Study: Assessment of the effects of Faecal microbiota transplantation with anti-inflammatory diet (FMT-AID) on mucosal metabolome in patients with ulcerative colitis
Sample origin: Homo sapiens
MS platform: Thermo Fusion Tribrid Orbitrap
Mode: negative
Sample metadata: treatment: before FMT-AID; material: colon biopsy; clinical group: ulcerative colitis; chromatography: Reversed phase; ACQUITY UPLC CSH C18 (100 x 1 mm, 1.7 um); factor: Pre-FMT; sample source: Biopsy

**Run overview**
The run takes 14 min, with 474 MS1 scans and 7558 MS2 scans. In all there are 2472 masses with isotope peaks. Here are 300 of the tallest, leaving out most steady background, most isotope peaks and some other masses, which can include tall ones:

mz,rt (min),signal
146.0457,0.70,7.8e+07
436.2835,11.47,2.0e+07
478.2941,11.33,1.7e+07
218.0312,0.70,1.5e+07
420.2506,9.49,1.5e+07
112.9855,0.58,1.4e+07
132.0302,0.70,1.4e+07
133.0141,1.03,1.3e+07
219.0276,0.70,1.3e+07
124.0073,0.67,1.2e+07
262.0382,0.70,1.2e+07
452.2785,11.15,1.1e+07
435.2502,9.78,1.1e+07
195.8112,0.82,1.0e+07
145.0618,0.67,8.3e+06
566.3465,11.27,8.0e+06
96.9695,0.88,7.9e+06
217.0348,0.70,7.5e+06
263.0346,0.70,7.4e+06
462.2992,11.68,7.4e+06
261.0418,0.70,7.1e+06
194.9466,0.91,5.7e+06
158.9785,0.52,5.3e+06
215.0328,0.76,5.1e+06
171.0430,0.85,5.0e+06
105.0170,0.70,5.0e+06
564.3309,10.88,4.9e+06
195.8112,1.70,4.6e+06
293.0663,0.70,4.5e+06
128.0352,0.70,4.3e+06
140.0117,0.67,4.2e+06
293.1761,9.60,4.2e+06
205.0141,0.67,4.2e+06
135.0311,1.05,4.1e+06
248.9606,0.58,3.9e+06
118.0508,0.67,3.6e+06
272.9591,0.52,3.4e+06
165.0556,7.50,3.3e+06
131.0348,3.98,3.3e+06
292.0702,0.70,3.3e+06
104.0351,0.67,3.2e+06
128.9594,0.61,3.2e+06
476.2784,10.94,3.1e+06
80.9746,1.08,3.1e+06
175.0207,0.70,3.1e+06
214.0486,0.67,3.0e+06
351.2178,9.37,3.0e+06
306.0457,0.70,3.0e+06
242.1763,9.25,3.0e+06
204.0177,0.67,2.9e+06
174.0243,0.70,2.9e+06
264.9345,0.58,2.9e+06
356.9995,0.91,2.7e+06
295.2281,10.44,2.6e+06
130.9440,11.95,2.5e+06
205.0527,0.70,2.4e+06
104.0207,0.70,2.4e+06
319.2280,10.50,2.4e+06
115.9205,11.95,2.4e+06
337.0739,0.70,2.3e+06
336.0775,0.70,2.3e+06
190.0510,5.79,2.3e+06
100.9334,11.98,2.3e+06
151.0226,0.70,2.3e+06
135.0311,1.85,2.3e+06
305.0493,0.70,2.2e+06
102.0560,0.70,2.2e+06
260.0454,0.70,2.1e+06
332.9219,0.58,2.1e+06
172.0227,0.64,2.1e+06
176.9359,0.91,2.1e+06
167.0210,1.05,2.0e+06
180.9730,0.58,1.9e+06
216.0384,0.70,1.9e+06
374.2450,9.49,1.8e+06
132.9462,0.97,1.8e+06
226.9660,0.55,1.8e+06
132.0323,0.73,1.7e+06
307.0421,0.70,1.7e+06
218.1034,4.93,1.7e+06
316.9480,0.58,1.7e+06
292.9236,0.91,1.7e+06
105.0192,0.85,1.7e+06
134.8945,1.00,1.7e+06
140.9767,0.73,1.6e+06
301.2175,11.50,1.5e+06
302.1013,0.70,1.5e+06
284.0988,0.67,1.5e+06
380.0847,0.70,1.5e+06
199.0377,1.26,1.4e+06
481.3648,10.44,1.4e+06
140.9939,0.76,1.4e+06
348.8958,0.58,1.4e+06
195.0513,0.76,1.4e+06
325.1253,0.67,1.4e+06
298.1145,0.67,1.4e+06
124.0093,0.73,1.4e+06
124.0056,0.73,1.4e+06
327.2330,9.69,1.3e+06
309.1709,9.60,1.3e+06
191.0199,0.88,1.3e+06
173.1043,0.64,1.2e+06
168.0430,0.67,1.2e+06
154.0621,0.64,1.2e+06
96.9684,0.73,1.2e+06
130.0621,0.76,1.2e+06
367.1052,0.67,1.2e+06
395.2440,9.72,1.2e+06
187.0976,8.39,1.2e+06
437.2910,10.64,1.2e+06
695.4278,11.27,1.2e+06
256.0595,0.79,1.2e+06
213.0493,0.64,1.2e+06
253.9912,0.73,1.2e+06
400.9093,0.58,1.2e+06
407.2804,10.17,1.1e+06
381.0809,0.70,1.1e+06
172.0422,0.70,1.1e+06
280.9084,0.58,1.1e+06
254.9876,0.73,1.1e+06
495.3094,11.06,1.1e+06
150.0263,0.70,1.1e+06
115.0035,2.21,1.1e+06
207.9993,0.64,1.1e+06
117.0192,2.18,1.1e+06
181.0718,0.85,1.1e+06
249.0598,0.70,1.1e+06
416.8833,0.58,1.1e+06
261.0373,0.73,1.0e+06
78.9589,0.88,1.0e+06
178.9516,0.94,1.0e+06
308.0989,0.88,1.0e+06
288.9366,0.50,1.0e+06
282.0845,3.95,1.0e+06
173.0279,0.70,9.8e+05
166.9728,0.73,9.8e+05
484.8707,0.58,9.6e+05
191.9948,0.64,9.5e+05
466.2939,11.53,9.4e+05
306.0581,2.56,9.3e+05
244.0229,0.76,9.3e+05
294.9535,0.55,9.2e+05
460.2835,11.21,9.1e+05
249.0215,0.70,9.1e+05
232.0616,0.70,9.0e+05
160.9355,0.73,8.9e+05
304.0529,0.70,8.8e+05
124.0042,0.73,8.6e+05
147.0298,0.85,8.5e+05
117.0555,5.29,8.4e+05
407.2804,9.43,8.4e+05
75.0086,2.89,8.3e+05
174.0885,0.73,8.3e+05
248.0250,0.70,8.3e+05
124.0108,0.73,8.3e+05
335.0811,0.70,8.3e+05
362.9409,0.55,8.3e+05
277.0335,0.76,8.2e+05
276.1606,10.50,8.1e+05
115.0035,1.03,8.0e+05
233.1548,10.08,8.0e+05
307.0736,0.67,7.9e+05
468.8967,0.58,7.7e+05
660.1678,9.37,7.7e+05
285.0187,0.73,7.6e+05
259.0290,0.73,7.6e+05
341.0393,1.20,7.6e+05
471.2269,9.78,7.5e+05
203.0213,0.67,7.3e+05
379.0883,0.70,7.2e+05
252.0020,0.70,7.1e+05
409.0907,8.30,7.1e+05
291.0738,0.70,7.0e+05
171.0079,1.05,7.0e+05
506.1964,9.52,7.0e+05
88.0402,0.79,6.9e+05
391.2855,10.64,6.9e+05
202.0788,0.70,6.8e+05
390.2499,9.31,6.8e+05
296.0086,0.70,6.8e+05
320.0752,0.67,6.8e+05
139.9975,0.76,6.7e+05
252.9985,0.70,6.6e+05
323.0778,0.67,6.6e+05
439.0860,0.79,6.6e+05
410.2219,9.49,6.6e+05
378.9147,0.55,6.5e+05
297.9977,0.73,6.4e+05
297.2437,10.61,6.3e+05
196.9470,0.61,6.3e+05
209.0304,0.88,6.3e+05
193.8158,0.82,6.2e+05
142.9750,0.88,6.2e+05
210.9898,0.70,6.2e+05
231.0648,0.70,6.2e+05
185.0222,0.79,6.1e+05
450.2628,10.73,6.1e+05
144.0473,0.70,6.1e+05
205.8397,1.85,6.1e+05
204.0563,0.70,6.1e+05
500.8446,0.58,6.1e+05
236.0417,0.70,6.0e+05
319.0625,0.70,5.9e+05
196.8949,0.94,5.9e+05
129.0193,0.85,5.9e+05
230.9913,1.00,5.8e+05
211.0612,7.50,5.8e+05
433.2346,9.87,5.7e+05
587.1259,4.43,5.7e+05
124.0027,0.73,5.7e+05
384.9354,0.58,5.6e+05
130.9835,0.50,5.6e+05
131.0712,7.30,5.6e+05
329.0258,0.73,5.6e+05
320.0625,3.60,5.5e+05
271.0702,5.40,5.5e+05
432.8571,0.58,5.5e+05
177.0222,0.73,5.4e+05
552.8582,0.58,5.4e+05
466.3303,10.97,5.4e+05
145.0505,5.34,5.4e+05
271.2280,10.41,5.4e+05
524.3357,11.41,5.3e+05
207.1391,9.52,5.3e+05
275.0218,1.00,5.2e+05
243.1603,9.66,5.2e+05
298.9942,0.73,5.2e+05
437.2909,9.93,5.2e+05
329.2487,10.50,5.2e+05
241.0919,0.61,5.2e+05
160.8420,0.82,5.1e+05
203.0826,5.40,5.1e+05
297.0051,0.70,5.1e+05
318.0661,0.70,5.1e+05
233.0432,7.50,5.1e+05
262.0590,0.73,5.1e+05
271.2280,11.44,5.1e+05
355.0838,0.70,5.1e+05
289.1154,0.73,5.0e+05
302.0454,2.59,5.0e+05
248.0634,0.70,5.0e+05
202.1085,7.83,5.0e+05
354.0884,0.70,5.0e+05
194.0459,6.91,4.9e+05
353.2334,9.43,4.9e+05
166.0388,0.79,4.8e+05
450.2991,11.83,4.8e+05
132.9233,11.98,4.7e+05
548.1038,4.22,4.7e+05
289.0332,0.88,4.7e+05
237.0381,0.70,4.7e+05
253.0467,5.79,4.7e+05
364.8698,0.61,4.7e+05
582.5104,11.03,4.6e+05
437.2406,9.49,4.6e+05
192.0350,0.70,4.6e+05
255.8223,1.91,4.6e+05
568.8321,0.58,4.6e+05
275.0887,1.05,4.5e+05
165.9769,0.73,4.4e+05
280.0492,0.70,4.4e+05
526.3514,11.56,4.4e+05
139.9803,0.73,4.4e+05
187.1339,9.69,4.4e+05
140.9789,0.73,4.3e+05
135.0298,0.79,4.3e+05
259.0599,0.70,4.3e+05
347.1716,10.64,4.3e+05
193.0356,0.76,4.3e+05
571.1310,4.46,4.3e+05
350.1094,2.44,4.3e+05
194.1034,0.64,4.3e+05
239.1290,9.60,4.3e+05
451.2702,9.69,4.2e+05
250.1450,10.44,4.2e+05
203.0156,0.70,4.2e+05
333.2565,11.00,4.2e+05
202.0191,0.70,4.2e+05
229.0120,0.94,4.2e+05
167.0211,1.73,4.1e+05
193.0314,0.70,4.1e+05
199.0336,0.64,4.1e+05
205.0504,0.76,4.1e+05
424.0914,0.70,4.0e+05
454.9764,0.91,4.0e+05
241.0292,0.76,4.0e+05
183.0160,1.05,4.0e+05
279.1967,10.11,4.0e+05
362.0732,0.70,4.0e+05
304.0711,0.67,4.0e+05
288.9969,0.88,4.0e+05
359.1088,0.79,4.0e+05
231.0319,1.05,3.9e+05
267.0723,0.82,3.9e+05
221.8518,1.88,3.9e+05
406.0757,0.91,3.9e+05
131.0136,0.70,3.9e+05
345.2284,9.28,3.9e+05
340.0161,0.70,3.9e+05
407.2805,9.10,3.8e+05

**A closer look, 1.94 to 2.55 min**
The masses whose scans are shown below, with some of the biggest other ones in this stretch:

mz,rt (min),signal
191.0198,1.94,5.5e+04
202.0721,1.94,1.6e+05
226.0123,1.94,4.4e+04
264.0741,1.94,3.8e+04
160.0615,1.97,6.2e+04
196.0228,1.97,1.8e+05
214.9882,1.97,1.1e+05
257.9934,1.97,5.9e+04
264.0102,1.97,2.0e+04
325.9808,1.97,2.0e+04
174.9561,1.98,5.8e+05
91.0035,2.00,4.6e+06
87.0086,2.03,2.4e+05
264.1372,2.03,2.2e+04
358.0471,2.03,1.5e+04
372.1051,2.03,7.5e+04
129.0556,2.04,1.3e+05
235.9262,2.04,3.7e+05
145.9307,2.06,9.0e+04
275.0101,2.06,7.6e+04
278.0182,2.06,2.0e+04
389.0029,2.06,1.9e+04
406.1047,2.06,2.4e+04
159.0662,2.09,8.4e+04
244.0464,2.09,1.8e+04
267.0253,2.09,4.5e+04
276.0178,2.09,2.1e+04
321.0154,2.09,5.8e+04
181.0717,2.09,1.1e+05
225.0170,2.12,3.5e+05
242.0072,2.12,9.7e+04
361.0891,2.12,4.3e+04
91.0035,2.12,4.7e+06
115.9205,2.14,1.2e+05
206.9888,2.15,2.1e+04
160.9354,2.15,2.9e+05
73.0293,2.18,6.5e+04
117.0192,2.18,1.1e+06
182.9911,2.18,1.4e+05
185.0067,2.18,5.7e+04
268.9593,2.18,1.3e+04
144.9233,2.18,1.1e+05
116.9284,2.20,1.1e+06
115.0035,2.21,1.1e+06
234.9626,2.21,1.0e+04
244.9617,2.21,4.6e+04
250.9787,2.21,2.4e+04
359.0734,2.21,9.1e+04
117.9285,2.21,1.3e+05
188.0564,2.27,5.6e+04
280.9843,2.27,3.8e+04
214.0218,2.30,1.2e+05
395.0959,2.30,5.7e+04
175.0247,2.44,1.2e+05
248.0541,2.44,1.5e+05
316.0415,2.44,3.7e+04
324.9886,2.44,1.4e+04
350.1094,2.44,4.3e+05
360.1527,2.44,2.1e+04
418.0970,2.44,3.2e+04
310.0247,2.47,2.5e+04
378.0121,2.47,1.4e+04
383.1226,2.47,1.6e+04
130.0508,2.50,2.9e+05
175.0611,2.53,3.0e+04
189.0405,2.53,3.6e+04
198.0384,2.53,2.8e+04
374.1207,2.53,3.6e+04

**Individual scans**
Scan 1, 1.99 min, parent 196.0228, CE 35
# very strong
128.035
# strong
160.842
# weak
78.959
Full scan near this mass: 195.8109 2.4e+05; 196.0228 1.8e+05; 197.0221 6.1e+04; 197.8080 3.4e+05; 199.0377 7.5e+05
[M-H+HCOONa]- of C5H7NO3, probably Pyroglutamic acid, O=C1CCC(C(=O)O)N1. This ion alone may not settle the call. Confidence 0.83. The spectrum may be mixed.
Assigned peaks: 128.035 = C5H6NO3- loss of CHNaO2

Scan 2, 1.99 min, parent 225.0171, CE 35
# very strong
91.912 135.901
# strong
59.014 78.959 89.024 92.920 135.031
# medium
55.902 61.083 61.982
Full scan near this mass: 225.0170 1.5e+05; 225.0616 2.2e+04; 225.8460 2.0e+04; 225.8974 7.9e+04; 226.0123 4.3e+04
Best ion formula, uncertain: C6H10O7P-. This scan alone may not settle the call. Much of the strong signal is not assigned to this ion.

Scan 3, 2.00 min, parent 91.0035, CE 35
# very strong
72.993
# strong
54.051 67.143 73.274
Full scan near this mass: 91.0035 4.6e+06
Best ion formula, uncertain: C2H3O4-. This scan alone may not settle the call.

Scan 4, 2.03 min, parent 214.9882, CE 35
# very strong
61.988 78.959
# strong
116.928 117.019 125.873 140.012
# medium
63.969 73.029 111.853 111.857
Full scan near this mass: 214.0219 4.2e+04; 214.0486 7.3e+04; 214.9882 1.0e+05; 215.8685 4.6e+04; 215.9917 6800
Likely inorganic or metal-containing ion. This scan alone may not settle the call. Confidence 0.78.

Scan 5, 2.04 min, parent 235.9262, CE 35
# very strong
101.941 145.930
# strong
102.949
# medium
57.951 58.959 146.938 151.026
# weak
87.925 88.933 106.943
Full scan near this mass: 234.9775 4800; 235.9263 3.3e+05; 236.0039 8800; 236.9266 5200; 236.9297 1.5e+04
Likely inorganic or metal-containing ion. Confidence 0.80.

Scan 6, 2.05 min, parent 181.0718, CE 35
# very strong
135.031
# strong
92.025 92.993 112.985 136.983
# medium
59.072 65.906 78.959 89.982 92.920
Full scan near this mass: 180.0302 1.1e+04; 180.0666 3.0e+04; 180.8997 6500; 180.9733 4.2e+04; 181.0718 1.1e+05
Best ion formula, uncertain: C6H13O6-. This scan alone may not settle the call. Much of the strong signal is not assigned to this ion.

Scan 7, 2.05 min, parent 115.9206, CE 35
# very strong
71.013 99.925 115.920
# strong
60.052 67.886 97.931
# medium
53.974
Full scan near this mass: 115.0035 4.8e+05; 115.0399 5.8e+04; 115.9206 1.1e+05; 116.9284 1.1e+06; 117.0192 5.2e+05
Likely inorganic or metal-containing ion. Confidence 0.80.

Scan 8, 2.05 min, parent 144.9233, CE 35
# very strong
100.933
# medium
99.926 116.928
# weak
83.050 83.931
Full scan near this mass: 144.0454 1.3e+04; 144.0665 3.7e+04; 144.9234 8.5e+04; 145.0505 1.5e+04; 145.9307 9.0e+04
Likely inorganic or metal-containing ion. Confidence 0.80.

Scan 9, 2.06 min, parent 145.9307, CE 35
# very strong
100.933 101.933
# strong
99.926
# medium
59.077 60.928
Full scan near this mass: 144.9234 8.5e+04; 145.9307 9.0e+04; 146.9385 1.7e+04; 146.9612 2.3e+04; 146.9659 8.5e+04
Likely inorganic or metal-containing ion. Confidence 0.65.

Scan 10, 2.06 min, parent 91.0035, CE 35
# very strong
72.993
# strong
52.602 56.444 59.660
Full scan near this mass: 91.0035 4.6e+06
Best ion formula, uncertain: C2H3O4-. This scan alone may not settle the call.

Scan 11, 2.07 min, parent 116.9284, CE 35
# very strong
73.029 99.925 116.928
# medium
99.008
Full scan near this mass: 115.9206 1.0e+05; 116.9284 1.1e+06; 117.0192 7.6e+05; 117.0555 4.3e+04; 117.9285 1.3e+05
Likely inorganic or metal-containing ion. This scan alone may not settle the call. Confidence 0.78.

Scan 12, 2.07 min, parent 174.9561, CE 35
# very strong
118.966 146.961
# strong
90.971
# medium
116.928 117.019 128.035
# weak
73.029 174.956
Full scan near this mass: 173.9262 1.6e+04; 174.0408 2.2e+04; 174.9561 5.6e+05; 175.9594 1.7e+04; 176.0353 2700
Reads as calcium adduct ion (CaC3H3O6-). Confidence 0.89.

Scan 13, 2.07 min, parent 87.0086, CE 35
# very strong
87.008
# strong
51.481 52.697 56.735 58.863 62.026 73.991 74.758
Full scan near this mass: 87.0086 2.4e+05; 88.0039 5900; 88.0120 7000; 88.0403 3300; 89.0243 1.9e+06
Best ion formula, uncertain: C3H3O3-. May be an in-source fragment. Much of the strong signal is not assigned to this ion.

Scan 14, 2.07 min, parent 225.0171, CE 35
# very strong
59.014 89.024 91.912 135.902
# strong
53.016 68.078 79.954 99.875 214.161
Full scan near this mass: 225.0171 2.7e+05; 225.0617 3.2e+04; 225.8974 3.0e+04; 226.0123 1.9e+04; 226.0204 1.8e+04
Best ion formula, uncertain: C6H10O7P-. This scan alone may not settle the call. Much of the strong signal is not assigned to this ion.

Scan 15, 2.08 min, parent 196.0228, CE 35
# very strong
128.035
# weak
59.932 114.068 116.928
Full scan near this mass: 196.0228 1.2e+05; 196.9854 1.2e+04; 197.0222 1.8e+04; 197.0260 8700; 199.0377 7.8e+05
Ion C6H7NNaO5-, likely [M-H+HCOONa]- of C5H7NO3; structure open. This ion alone may not settle the call. Confidence 0.79.
Assigned peaks: 128.035 = C5H6NO3- loss of CHNaO2

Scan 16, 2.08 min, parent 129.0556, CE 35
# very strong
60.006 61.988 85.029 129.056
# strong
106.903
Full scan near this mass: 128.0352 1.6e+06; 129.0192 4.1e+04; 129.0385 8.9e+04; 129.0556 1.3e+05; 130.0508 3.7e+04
Best ion formula, uncertain: C6H9O3-. The spectrum may be mixed.

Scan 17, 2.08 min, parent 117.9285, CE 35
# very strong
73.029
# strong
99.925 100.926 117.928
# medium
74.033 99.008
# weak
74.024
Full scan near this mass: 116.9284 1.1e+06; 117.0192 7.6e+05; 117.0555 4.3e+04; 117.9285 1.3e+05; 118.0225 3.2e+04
Likely inorganic or metal-containing ion. This scan alone may not settle the call. Confidence 0.78.

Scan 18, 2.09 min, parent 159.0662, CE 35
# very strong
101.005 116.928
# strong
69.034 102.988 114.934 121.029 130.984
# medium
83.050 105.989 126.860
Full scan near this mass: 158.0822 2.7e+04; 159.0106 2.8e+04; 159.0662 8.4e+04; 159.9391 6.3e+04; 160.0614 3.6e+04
Best ion formula, uncertain: C7H11O4-. Much of the strong signal is not assigned to this ion.

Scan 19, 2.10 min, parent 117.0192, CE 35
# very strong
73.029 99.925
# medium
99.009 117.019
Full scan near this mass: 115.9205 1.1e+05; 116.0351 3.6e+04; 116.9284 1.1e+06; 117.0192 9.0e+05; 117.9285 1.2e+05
[M-H]- of C4H6O4, probably Succinic acid, O=C(O)CCC(=O)O. Confidence 0.75. The spectrum may be mixed.
Ranked candidates for C4H6O4 [M-H]-: 75% Succinic acid, O=C(O)CCC(=O)O; 25% something else
Assigned peaks: 117.019 = C4H5O4- precursor; 99.009 = C4H3O3- loss of H2O; 73.029 = C3H5O2- loss of CO2

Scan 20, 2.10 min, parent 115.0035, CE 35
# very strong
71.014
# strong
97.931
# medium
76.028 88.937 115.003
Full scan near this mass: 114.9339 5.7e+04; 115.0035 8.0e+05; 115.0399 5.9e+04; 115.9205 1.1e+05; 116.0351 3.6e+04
Ion C4H3O4-, likely [M-H]- of C4H4O4; structure open. Confidence 0.71.
Ranked candidates for C4H4O4 [M-H]-: 36% Fumaric acid, O=C(O)C=CC(=O)O; 64% something else
Assigned peaks: 115.003 = C4H3O4- precursor; 71.014 = C3H3O2- loss of CO2

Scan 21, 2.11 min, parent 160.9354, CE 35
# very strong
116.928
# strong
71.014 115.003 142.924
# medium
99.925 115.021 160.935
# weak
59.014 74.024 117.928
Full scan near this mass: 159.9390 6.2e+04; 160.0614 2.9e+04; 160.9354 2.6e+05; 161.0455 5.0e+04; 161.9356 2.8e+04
Reads as iron adduct ion (FeCH3N3OS-). Confidence 0.95.

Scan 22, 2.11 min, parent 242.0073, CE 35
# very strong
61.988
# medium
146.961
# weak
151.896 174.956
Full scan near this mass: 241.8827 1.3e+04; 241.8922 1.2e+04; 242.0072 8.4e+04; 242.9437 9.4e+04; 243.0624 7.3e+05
Formula candidates: C5H9NO8P-, score 0.91.

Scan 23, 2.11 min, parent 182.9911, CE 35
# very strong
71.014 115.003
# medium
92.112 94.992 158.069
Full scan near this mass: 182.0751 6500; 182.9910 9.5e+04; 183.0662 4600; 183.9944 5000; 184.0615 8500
Comes out with scan 20, and the two masses fit one molecule, C4H4O4, as [M-H]- there and [M-H+HCOONa]- here. Tentatively Fumaric acid, O=C(O)C=CC(=O)O (C4H4O4, [M-H+HCOONa]-). This ion alone may not settle the call. Confidence 0.60.
Assigned peaks: 115.003 = C4H3O4- loss of CHNaO2; 71.014 = C3H3O2-

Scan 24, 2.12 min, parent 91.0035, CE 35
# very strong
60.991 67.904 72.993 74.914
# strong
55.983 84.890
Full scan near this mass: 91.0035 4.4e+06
Likely inorganic or metal-containing ion. Confidence 0.65.

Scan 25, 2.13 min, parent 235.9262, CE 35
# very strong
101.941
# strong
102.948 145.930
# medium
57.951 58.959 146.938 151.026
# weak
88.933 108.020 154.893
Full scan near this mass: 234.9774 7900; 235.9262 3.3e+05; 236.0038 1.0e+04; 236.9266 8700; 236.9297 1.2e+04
Likely inorganic or metal-containing ion. Confidence 0.80.

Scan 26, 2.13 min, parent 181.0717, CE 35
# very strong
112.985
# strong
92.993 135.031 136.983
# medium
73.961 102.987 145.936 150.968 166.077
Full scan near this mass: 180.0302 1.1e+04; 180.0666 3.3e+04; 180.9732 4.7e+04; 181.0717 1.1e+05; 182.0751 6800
Best ion formula, uncertain: C6H13O6-. Much of the strong signal is not assigned to this ion.

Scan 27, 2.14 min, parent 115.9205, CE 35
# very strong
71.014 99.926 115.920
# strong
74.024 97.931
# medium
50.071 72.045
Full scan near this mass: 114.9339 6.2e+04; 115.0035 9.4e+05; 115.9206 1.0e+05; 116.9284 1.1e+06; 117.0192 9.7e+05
Likely inorganic or metal-containing ion. Confidence 0.80.

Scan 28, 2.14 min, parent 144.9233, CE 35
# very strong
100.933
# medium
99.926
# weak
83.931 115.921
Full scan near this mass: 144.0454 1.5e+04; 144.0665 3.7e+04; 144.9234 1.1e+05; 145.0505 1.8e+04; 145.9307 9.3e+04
Likely inorganic or metal-containing ion. Confidence 0.80.

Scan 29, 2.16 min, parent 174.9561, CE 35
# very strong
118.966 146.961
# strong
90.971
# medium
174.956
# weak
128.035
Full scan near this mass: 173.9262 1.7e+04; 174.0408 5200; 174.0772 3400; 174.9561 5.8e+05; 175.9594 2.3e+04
Reads as calcium adduct ion (CaC3H3O6-). Confidence 0.89.

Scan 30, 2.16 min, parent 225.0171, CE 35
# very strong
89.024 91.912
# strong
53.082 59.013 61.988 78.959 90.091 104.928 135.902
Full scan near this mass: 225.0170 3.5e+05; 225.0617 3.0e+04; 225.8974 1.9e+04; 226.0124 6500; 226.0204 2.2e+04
Best ion formula, uncertain: C6H10O7P-. This scan alone may not settle the call. Much of the strong signal is not assigned to this ion.

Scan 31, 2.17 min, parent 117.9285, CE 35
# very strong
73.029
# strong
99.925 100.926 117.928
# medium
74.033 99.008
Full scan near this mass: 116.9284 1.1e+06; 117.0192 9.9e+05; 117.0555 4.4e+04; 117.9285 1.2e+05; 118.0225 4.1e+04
Likely inorganic or metal-containing ion. This scan alone may not settle the call. Confidence 0.78.

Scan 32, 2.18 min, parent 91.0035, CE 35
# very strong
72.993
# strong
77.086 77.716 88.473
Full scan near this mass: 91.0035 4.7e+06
Best ion formula, uncertain: C2H3O4-. This scan alone may not settle the call.

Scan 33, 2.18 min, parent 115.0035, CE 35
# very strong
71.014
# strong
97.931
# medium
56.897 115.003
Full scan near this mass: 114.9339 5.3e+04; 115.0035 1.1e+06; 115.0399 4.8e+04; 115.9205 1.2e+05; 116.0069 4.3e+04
Elutes with scan 23, and the two masses fit one molecule, C4H4O4, as [M-H+HCOONa]- there and [M-H]- here. So this ion is probably C4H3O4-.
Ranked candidates for C4H4O4 [M-H]-: 36% Fumaric acid, O=C(O)C=CC(=O)O; 64% something else
Assigned peaks: 115.003 = C4H3O4- precursor; 71.014 = C3H3O2- loss of CO2

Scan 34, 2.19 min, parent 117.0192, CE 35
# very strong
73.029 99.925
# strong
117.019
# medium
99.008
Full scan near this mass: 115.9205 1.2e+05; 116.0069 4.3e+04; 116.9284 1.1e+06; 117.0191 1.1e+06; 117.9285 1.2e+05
[M-H]- of C4H6O4, probably Succinic acid, O=C(O)CCC(=O)O. Confidence 0.75. The spectrum may be mixed.
Ranked candidates for C4H6O4 [M-H]-: 75% Succinic acid, O=C(O)CCC(=O)O; 25% something else
Assigned peaks: 117.019 = C4H5O4- precursor; 99.008 = C4H3O3- loss of H2O; 73.029 = C3H5O2- loss of CO2

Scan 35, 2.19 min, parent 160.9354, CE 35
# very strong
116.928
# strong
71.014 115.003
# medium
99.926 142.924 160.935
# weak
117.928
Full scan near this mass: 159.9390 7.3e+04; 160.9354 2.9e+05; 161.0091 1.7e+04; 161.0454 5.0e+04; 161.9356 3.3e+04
Reads as iron adduct ion (FeCH3N3OS-). Confidence 0.95.

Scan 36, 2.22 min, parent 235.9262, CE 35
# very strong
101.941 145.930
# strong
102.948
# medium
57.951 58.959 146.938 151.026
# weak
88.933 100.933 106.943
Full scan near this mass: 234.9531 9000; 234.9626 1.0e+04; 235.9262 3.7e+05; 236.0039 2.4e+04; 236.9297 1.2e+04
Likely inorganic or metal-containing ion. Confidence 0.80.

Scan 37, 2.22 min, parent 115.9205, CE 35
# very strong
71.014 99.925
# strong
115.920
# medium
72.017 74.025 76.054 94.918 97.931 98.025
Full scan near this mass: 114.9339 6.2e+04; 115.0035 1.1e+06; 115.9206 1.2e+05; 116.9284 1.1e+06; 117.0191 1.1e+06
Likely inorganic or metal-containing ion. Confidence 0.80.

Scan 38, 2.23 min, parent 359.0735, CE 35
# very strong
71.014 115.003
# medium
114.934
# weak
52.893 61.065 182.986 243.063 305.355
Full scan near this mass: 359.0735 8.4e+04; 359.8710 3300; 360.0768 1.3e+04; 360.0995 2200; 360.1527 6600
Best ion formula, uncertain: C13H15N2O10-. Confidence 0.60.
Assigned peaks: 115.003 = C4H3O4-; 71.014 = C3H3O2-

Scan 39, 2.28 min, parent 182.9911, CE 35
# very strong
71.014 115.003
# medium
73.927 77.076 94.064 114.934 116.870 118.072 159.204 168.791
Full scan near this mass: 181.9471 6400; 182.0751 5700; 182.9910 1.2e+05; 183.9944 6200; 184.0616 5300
Elutes with scan 20, and together they fit one molecule, C4H4O4, as [M-H]- there and [M-H+HCOONa]- here. That would make the ion C5H4NaO6-.
Assigned peaks: 115.003 = C4H3O4- loss of CHNaO2; 71.014 = C3H3O2-

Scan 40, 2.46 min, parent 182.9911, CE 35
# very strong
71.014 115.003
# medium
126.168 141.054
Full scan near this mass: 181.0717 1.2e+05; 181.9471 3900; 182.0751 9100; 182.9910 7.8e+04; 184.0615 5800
This mass peaks at the same time as that of scan 20, and the two masses fit one molecule, C4H4O4, as [M-H]- there and [M-H+HCOONa]- here. Tentatively Fumaric acid, O=C(O)C=CC(=O)O (C4H4O4, [M-H+HCOONa]-). This ion alone may not settle the call. Confidence 0.57.
Assigned peaks: 115.003 = C4H3O4- loss of CHNaO2; 71.014 = C3H3O2-

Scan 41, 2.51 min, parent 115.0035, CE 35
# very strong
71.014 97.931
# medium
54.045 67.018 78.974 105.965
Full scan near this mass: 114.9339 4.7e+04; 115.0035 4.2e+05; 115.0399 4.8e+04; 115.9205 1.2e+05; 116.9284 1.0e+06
This mass peaks at the same time as that of scan 23, and the two masses fit one molecule, C4H4O4, as [M-H+HCOONa]- there and [M-H]- here. The ion is then C4H3O4-.
Ranked candidates for C4H4O4 [M-H]-: 43% Fumaric acid, O=C(O)C=CC(=O)O; 4% 2-methyl-3-oxooxirane-2-carboxylic acid, CC1(C(=O)O)OC1=O; 4% 3-hydroxy-4-oxobut-2-enoic acid, O=CC(O)=CC(=O)O; 49% something else
Assigned peaks: 71.014 = C3H3O2- loss of CO2

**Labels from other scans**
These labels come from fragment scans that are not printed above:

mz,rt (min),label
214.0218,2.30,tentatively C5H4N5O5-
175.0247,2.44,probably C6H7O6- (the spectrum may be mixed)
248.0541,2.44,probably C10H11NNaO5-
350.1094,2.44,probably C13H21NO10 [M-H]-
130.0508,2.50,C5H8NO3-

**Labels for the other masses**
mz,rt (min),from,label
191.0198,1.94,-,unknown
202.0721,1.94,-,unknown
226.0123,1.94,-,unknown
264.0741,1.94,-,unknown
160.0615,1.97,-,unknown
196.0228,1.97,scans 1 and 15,"likely Pyroglutamic acid, C5H7NO3 [M-H+HCOONa]- (the spectrum may be mixed)"
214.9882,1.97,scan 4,probably an inorganic or metal-containing ion
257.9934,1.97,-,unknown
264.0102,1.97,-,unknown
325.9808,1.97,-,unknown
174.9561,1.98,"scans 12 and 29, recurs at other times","probably a calcium adduct ion (perhaps background, or a peak's tail)"
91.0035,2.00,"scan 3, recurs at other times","tentatively C2H3O4- (perhaps background, or a peak's tail)"
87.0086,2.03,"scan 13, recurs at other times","tentatively C3H3O3- (the spectrum may be mixed) (perhaps background, or a peak's tail)"
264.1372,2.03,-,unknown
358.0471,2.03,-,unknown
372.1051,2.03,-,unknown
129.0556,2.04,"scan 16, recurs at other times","tentatively C6H9O3- (the spectrum may be mixed) (perhaps background, or a peak's tail)"
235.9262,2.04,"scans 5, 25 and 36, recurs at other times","probably an inorganic or metal-containing ion (perhaps background, or a peak's tail)"
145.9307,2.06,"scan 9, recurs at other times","probably an inorganic or metal-containing ion (perhaps background, or a peak's tail)"
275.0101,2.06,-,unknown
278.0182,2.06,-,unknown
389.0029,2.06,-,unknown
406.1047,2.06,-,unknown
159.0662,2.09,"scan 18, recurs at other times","tentatively C7H11O4- (the spectrum may be mixed) (perhaps background, or a peak's tail)"
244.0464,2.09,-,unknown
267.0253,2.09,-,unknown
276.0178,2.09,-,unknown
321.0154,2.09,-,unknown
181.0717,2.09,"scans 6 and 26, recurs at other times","tentatively C6H13O6- (the spectrum may be mixed) (perhaps background, or a peak's tail)"
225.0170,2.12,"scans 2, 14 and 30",tentatively C6H10O7P- (the spectrum may be mixed)
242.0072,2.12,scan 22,unknown
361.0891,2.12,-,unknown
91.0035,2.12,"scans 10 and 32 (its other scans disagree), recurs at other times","tentatively C2H3O4- (perhaps background, or a peak's tail)"
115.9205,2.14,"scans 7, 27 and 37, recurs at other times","probably an inorganic or metal-containing ion (perhaps background, or a peak's tail)"
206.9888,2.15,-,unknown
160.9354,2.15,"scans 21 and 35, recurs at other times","probably an iron adduct ion (perhaps background, or a peak's tail)"
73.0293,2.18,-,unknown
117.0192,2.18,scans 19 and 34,"likely Succinic acid, C4H6O4 [M-H]- (the spectrum may be mixed)"
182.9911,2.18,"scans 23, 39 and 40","tentatively Fumaric acid, C4H4O4 [M-H+HCOONa]-"
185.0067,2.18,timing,probably [M-H+HCOONa]- of the molecule that gives 117.0192 (likely Succinic acid)
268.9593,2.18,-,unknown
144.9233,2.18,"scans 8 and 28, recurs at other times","probably an inorganic or metal-containing ion (perhaps background, or a peak's tail)"
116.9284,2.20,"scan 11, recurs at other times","probably an inorganic or metal-containing ion (perhaps background, or a peak's tail)"
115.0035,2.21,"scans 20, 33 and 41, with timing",probably [M-H]- of the molecule that gives 182.9911 (tentatively Fumaric acid)
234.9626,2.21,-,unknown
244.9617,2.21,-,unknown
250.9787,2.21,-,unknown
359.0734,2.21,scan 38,tentatively C13H15N2O10-
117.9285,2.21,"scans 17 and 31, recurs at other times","probably an inorganic or metal-containing ion (perhaps background, or a peak's tail)"
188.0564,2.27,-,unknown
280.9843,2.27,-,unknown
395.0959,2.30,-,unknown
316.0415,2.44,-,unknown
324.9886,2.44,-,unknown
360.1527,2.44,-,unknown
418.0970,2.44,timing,probably [M-H+HCOONa]- of the molecule that gives 350.1094 (C13H21NO10)
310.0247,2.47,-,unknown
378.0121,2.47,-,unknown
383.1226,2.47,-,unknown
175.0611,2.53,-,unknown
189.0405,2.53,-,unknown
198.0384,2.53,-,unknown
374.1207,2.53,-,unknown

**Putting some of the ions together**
- At 2.18 min, 2 masses probably come from one molecule, likely Succinic acid (C4H6O4): 117.0192 [M-H]- and 185.0067 [M-H+HCOONa]-.
- At 2.18 min, 2 masses probably come from one molecule, tentatively Fumaric acid (C4H4O4): 182.9911 [M-H+HCOONa]- and 115.0035 [M-H]-.
- At 2.44 min, 2 masses probably come from one molecule, C13H21NO10: 350.1094 [M-H]- and 418.0970 [M-H+HCOONa]-.